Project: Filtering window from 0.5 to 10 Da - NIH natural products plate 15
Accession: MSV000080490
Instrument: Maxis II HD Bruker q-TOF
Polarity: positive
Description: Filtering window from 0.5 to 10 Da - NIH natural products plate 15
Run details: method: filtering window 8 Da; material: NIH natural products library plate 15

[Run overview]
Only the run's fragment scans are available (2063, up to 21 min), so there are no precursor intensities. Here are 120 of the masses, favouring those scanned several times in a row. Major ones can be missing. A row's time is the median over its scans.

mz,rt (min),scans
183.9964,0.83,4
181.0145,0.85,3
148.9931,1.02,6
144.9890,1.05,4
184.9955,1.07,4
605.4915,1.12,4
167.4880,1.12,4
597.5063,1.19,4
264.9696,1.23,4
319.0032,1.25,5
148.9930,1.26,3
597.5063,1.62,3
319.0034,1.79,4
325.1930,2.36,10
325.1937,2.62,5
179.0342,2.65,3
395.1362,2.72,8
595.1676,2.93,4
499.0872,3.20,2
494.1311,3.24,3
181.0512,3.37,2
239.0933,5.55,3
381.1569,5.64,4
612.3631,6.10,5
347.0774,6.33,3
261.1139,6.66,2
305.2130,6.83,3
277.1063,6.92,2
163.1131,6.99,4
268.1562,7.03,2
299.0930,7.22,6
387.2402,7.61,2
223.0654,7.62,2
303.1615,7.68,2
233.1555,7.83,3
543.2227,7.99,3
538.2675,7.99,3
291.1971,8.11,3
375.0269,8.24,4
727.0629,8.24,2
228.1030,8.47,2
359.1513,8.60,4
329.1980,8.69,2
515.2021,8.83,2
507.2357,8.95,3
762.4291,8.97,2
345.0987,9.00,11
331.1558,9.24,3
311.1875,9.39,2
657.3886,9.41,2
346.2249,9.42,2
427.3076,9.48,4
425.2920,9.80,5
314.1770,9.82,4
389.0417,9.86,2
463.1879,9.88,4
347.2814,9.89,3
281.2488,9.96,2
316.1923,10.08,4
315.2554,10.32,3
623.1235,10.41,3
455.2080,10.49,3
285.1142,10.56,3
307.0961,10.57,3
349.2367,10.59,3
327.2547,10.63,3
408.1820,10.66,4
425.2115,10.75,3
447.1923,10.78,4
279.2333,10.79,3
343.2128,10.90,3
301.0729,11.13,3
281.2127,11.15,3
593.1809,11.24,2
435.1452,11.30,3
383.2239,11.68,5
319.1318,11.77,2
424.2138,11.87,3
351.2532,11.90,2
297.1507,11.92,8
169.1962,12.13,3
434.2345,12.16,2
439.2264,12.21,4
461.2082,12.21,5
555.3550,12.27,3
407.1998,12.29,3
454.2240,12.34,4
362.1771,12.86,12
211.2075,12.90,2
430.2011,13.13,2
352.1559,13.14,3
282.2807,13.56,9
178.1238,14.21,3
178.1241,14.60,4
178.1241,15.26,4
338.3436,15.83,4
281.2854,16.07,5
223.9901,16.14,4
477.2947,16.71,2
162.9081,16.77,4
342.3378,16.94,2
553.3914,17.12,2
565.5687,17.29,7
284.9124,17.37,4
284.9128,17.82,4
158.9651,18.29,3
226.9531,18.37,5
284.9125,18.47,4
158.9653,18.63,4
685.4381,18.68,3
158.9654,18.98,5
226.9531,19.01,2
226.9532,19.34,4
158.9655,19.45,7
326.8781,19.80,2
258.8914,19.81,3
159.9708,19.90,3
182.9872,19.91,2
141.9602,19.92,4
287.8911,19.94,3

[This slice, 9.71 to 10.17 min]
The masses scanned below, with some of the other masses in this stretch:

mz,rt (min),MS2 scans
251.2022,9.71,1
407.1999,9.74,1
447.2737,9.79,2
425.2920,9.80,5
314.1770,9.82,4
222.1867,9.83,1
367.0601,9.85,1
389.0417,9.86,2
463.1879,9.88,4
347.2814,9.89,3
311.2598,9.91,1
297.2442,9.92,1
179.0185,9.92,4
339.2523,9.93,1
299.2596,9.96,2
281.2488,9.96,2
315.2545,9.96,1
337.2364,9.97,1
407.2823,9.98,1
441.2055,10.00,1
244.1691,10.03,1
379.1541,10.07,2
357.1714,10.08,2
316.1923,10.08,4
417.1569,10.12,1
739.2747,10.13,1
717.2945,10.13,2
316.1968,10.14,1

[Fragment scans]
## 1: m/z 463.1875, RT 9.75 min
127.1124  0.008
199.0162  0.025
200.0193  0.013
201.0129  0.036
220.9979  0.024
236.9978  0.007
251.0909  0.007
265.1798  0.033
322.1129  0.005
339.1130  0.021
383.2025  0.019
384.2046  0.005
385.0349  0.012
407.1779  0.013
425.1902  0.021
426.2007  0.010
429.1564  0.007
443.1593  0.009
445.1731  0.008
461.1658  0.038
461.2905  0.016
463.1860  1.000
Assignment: Best ion formula, uncertain: C23H33ClNaO6+. This ion alone may not settle the call.

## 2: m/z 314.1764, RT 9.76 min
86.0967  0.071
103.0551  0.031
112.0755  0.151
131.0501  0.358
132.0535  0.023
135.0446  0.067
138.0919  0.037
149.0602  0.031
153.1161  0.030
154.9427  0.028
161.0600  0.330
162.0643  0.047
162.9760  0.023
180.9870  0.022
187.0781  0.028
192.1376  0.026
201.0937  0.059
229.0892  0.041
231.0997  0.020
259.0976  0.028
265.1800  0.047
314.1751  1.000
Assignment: Ion formula C19H24NO3+; adduct and structure open. Likely class: Benzodioxoles.
Fragment ions:
- 86.0967 C5H12N+
- 103.0551 C8H7+
- 112.0755 C6H10NO+
- 131.0501 C9H7O+
- 135.0446 C8H7O2+
- 138.0919 C8H12NO+
- 149.0602 C9H9O2+
- 161.0600 C10H9O2+
- 192.1376 C12H18NO+
- 314.1751 precursor

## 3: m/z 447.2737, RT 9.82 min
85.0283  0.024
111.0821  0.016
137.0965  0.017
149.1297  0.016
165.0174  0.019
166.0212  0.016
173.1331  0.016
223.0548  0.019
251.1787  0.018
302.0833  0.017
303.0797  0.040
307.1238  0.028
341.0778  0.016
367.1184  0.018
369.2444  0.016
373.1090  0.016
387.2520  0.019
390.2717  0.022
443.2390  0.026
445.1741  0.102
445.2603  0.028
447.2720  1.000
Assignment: Ion formula C24H40NaO6+; adduct and structure open. This ion alone may not settle the call.

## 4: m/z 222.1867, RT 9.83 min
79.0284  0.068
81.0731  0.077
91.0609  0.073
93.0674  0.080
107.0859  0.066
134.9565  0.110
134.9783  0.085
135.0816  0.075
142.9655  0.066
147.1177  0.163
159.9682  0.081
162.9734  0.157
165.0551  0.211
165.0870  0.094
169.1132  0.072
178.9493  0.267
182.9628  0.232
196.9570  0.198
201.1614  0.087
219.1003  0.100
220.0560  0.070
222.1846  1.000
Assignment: Best ion formula, uncertain: C14H24NO+.

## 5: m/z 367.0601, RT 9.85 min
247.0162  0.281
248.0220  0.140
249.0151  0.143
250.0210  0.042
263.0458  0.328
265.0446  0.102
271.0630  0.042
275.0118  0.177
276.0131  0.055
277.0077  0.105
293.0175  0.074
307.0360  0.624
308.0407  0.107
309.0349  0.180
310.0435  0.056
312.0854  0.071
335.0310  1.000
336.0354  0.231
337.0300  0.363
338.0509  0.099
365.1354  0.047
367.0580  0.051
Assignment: Ion C17H16ClO7+, likely [M+H]+ of C17H15ClO7; structure open. This scan alone may not settle the call.
Fragment ions:
- 247.0162 C13H8ClO3+
- 249.0151 C9H10ClO6+
- 275.0118 C14H8ClO4+
- 307.0360 C15H12ClO5+
- 335.0310 C16H12ClO6+
- 367.0580 precursor
Possible structures for C17H15ClO7 [M+H]+ (probability):
- COC(=O)C=C(Cl)c1oc2cc(C)cc(O)c2c(=O)c1CC(=O)OC (in silico) (0.10)
- not listed (0.90)

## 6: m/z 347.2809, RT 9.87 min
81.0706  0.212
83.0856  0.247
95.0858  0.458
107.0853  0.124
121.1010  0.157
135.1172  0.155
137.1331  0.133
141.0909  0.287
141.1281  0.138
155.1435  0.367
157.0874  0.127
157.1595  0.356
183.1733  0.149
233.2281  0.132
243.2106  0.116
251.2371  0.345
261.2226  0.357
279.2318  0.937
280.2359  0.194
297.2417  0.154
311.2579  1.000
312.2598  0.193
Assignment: Ion C19H39O5+, likely [M+H]+ of C19H38O5; structure open. Likely class: Fatty Acyls.
Fragment ions:
- 81.0706 C6H9+
- 83.0856 C6H11+
- 95.0858 C7H11+
- 107.0853 C8H11+
- 121.1010 C9H13+
- 135.1172 C10H15+
- 137.1331 C10H17+
- 141.0909 C8H13O2+
- 141.1281 C9H17O+
- 155.1435 C10H19O+
- 157.1595 C10H21O+
- 233.2281 C17H29+
- 243.2106 C18H27+
- 251.2371 C17H31O+
- 261.2226 C18H29O+
- 279.2318 C18H31O2+
- 297.2417 C18H33O3+
- 311.2579 C19H35O3+

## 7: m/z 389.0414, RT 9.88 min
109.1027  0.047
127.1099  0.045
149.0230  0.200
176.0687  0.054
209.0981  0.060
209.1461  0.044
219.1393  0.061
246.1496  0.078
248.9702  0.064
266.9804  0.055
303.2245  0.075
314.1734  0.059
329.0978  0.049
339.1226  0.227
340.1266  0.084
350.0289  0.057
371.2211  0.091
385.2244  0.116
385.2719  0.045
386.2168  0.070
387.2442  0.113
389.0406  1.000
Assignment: Comes out with scan 5, and together they fit one molecule, C17H15ClO7, as [M+H]+ there and [M+Na]+ here. So this ion is probably C17H15ClNaO7+.

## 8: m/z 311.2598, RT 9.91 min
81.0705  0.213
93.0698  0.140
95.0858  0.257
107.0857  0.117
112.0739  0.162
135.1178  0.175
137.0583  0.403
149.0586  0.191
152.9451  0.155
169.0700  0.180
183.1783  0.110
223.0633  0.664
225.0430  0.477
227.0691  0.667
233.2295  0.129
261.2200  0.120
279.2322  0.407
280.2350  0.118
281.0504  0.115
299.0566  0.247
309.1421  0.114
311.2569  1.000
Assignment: Appears at about the same time as scan 6, and the two masses fit one molecule, C19H38O5, as [M+H]+ there and [M+H-2H2O]+ here. From this scan alone: Mass differences fit CH4O to 279.2322. Fragments with one fitting formula: 135.1178 C10H15+, 107.0857 C8H11+, 95.0858 C7H11+, 93.0698 C7H9+, 81.0705 C6H9+. Formula: undetermined. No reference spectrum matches.

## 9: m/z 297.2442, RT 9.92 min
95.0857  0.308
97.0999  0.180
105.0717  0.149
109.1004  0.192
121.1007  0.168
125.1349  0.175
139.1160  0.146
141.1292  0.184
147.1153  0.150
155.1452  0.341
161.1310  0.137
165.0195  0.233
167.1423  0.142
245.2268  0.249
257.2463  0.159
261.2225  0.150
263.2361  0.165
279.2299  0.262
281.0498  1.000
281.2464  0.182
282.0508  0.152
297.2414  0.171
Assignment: Ion formula C18H33O3+; adduct and structure open.

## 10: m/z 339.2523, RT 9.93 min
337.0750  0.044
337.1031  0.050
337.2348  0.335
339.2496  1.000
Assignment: Ion formula C18H36NaO4+; adduct and structure open. This ion alone may not settle the call.

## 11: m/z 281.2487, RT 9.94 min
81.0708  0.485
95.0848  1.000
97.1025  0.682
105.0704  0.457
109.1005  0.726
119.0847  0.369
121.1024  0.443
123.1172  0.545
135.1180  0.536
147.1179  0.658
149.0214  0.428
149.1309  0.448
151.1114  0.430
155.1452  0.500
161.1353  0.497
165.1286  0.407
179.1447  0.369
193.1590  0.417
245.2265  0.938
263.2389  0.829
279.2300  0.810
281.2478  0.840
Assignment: Ion formula C18H33O2+; adduct and structure open. Likely class: Fatty Acyls.
Fragment ions:
- 81.0708 C6H9+
- 95.0848 C7H11+
- 105.0704 C8H9+
- 109.1005 C8H13+
- 121.1024 C9H13+
- 123.1172 C9H15+
- 135.1180 C10H15+
- 147.1179 C11H15+
- 151.1114 C10H15O+
- 165.1286 C11H17O+
- 193.1590 C13H21O+
- 245.2265 C18H29+
- 263.2389 C18H31O+
- 281.2478 precursor

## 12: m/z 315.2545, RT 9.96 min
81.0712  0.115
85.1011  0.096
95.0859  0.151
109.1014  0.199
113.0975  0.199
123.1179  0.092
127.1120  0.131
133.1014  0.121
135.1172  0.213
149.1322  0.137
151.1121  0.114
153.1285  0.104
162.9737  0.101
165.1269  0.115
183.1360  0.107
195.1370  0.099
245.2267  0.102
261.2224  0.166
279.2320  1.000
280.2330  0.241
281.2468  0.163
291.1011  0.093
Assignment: Ion C18H35O4+, likely [M+H]+ of C18H34O4; structure open.
Fragment ions:
- 85.1011 C6H13+
- 95.0859 C7H11+
- 109.1014 C8H13+
- 123.1179 C9H15+
- 127.1120 C8H15O+
- 133.1014 C10H13+
- 135.1172 C10H15+
- 149.1322 C11H17+
- 151.1121 C10H15O+
- 153.1285 C10H17O+
- 165.1269 C11H17O+
- 261.2224 C18H29O+
- 279.2320 C18H31O2+

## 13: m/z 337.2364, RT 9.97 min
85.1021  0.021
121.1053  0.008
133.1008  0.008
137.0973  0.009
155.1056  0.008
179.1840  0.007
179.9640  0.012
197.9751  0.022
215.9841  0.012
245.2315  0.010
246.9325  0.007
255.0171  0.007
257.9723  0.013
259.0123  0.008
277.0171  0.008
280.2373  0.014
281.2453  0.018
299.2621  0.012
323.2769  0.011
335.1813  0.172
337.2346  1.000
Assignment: Comes out with scan 12, and together they fit one molecule, C18H34O4, as [M+H]+ there and [M+Na]+ here. So this ion is probably C18H34NaO4+.

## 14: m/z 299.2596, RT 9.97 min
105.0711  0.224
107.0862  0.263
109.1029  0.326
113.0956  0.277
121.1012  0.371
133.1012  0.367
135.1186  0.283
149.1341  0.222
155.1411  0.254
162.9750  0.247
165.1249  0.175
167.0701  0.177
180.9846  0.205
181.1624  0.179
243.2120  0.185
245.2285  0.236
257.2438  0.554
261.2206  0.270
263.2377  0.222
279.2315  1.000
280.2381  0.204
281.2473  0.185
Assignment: Ion C18H35O3+, likely [M+H]+ of C18H34O3; structure open.

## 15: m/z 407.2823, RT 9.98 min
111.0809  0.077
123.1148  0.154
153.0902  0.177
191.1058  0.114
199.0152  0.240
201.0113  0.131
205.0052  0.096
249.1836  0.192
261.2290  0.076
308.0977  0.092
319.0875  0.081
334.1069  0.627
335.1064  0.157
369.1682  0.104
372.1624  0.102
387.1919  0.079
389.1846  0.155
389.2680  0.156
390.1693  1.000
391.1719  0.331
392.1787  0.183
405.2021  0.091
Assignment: Best ion formula, uncertain: C24H39O5+. This scan alone may not settle the call. Some main peaks are unassigned, so the spectrum may be mixed.

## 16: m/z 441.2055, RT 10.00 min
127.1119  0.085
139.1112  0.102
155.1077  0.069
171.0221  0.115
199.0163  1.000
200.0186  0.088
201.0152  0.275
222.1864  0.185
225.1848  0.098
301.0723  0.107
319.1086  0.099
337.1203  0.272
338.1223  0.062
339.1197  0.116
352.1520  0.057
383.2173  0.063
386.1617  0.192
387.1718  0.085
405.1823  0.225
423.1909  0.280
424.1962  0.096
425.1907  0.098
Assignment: Ion C23H34ClO6+, likely [M+H]+ of C23H33ClO6; structure open.
Fragment ions:
- 127.1119 C8H15O+
- 139.1112 C9H15O+
- 155.1077 C9H15O2+
- 171.0221 C8H8ClO2+
- 199.0163 C9H8ClO3+
- 201.0152 C5H10ClO6+
- 225.1848 C14H25O2+
- 337.1203 C18H22ClO4+
- 387.1718 C23H28ClO3+
- 405.1823 C23H30ClO4+

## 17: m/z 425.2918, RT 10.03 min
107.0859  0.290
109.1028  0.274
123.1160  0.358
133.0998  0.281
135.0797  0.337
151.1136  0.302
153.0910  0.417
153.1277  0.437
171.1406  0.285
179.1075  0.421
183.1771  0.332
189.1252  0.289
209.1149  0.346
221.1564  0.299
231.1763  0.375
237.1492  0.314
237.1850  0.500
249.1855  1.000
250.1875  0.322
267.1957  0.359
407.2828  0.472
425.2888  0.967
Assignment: Best ion formula, uncertain: C24H41O6+. This scan alone may not settle the call.
Fragment ions:
- 107.0859 C8H11+
- 135.0797 C9H11O+
- 153.0910 C9H13O2+
- 153.1277 C10H17O+
- 179.1075 C11H15O2+
- 231.1763 C16H23O+
- 237.1492 C14H21O3+
- 237.1850 C15H25O2+
- 249.1855 C16H25O2+
- 267.1957 C16H27O3+
- 407.2828 C24H39O5+
- 425.2888 precursor

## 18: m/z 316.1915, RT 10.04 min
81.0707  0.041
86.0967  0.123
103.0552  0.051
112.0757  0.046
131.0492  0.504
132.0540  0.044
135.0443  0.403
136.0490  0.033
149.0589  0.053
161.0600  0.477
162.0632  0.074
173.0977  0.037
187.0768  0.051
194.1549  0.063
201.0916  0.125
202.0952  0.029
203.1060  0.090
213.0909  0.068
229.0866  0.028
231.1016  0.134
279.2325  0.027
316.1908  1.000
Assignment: Ion C19H26NO3+, likely [M+H]+ of C19H25NO3; structure open. Likely class: Benzodioxoles.
Fragment ions:
- 81.0707 C6H9+
- 86.0967 C5H12N+
- 103.0552 C8H7+
- 112.0757 C6H10NO+
- 131.0492 C9H7O+
- 135.0443 C8H7O2+
- 161.0600 C10H9O2+
- 187.0768 C12H11O2+
- 194.1549 C12H20NO+
- 201.0916 C13H13O2+
- 203.1060 C13H15O2+
- 213.0909 C14H13O2+
- 229.0866 C14H13O3+
- 231.1016 C14H15O3+
- 316.1908 precursor
Possible structures for C19H25NO3 [M+H]+ (probability):
- CC(C)CCNC(=O)C=CCCC=Cc1ccc2c(c1)OCO2 (in silico) (0.09)
- piperettine, O=C(CCCCC=Cc1ccc2c(c1)OCO2)N1CCCCC1 (0.05)
- CCC(C)CNC(=O)C=CCCC=Cc1ccc2c(c1)OCO2 (in silico) (0.04)
- not listed (0.82)

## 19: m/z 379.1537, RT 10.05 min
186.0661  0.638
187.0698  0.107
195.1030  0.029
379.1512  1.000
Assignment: Tentatively C=CCc1ccc(OC(C)C(=O)c2ccc(OC)c(OC)c2)c(OC)c1 (C21H24O5, [M+Na]+). Likely class: Organooxygen compounds.
Fragment ions:
- 186.0661 C10H11NaO2+•
- 195.1030 C11H15O3+
- 379.1512 precursor
Possible structures for C21H24O5 [M+Na]+ (probability):
- C=CCc1ccc(OC(C)C(=O)c2ccc(OC)c(OC)c2)c(OC)c1 (0.62)
- not listed (0.38)

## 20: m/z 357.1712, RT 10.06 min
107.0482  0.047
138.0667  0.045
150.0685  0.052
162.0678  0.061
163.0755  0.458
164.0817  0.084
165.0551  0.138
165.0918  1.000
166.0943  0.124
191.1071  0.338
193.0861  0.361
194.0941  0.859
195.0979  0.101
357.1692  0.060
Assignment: Appears at about the same time as scan 19, and the two masses fit one molecule, C21H24O5, as [M+Na]+ there and [M+H]+ here. Tentatively C=CCc1ccc(OC(C)C(=O)c2ccc(OC)c(OC)c2)c(OC)c1 (C21H24O5, [M+H]+). Likely class: Organooxygen compounds.
Fragment ions:
- 163.0755 C10H11O2+
- 165.0551 C9H9O3+
- 165.0918 C10H13O2+
- 191.1071 C12H15O2+
- 193.0861 C11H13O3+
- 194.0941 C11H14O3+•
- 357.1692 precursor
Possible structures for C21H24O5 [M+H]+ (probability):
- C=CCc1ccc(OC(C)C(=O)c2ccc(OC)c(OC)c2)c(OC)c1 (0.56)
- not listed (0.44)

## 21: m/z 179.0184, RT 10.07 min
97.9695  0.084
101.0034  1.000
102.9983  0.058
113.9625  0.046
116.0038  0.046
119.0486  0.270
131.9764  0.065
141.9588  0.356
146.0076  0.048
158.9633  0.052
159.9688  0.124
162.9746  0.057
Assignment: Ion formula C4H12NaO2S2+; adduct and structure open. This scan alone may not settle the call.
Fragment ions:
- 101.0034 C2H6NaOS+

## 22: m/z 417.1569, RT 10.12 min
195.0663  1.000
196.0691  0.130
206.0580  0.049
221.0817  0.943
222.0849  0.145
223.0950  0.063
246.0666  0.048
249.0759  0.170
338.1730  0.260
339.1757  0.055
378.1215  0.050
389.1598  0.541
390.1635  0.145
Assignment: Best ion formula, uncertain: C22H25O8+.
Fragment ions:
- 195.0663 C10H11O4+
- 221.0817 C12H13O4+
- 249.0759 C13H13O5+
- 389.1598 C21H25O7+

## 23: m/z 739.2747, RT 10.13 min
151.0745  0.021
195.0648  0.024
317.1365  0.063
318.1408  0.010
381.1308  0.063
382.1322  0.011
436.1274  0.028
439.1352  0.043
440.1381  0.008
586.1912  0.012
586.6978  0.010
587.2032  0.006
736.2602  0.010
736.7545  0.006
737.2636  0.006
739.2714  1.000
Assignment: Best ion formula, uncertain: C40H44NaO12+.
Fragment ions:
- 195.0648 C10H11O4+
- 317.1365 C16H22NaO5+
- 381.1308 C20H22NaO6+
- 436.1274 C26H21NaO5+•
- 439.1352 C22H24NaO8+
- 587.2032 C35H32NaO7+
- 739.2714 precursor

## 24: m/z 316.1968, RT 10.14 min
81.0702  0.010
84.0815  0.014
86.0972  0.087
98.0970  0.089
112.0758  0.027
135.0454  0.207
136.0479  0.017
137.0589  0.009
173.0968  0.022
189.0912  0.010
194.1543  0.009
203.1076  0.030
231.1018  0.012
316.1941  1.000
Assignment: Fragments with one fitting formula: 98.0970 C6H12N+, 86.0972 C5H12N+, 84.0815 C5H10N+. Often a marker: 86.0972 (leucine or isoleucine immonium); isomers are possible. Formula candidates: C16H30NO3S+, score 0.49. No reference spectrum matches.

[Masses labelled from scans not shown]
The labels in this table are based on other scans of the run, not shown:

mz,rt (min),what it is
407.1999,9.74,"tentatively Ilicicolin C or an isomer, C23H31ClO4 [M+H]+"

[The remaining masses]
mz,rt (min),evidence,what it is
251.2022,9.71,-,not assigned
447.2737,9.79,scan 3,probably C24H40NaO6+
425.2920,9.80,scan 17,tentatively C24H41O6+
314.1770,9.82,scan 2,C19H24NO3+
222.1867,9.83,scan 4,tentatively C14H24NO+
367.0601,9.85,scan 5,probably C17H15ClO7 [M+H]+
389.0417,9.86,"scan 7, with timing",probably [M+Na]+ of the molecule that gives 367.0601 (C17H15ClO7)
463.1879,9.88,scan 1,tentatively C23H33ClNaO6+
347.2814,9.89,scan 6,probably C19H38O5 [M+H]+
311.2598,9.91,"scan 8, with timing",probably [M+H-2H2O]+ of the molecule that gives 347.2814 (C19H38O5)
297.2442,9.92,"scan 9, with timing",probably [M+H-H2O]+ of the molecule that gives 315.2545 (C18H34O4)
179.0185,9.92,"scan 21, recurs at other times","probably C4H12NaO2S2+ (perhaps background, or a peak's tail)"
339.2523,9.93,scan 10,probably C18H36NaO4+
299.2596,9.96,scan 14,probably C18H34O3 [M+H]+
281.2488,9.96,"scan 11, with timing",probably [M+H-H2O]+ of the molecule that gives 299.2596 (C18H34O3)
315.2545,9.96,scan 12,probably C18H34O4 [M+H]+
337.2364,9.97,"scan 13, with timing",probably [M+Na]+ of the molecule that gives 315.2545 (C18H34O4)
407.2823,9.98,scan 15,tentatively C24H39O5+ (the spectrum may be mixed)
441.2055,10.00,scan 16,probably C23H33ClO6 [M+H]+
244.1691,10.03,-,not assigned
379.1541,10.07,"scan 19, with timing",probably [M+Na]+ of the molecule that gives 357.1714 (tentatively C=CCc1ccc(OC(C)C(=O)c2ccc(OC)c(OC)c2)c(OC)c1)
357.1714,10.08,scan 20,"tentatively C=CCc1ccc(OC(C)C(=O)c2ccc(OC)c(OC)c2)c(OC)c1, C21H24O5 [M+H]+"
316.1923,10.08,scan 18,probably C19H25NO3 [M+H]+
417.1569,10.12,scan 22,tentatively C22H25O8+
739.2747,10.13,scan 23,tentatively C40H44NaO12+
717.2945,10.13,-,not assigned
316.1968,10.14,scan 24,not assigned

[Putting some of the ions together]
- At 9.85 min, 2 masses probably come from one molecule, C17H15ClO7: 367.0601 [M+H]+ and 389.0417 [M+Na]+.
- At 9.89 min, 2 masses probably come from one molecule, C19H38O5: 347.2814 [M+H]+ and 311.2598 [M+H-2H2O]+.
- At 9.96 min, 2 masses probably come from one molecule, C18H34O3: 299.2596 [M+H]+ and 281.2488 [M+H-H2O]+.
- At 9.96 min, 3 masses probably come from one molecule, C18H34O4: 315.2545 [M+H]+, 337.2364 [M+Na]+ and 297.2442 [M+H-H2O]+.
- At 10.08 min, 2 masses probably come from one molecule, tentatively C=CCc1ccc(OC(C)C(=O)c2ccc(OC)c(OC)c2)c(OC)c1 (C21H24O5): 357.1714 [M+H]+ and 379.1541 [M+Na]+.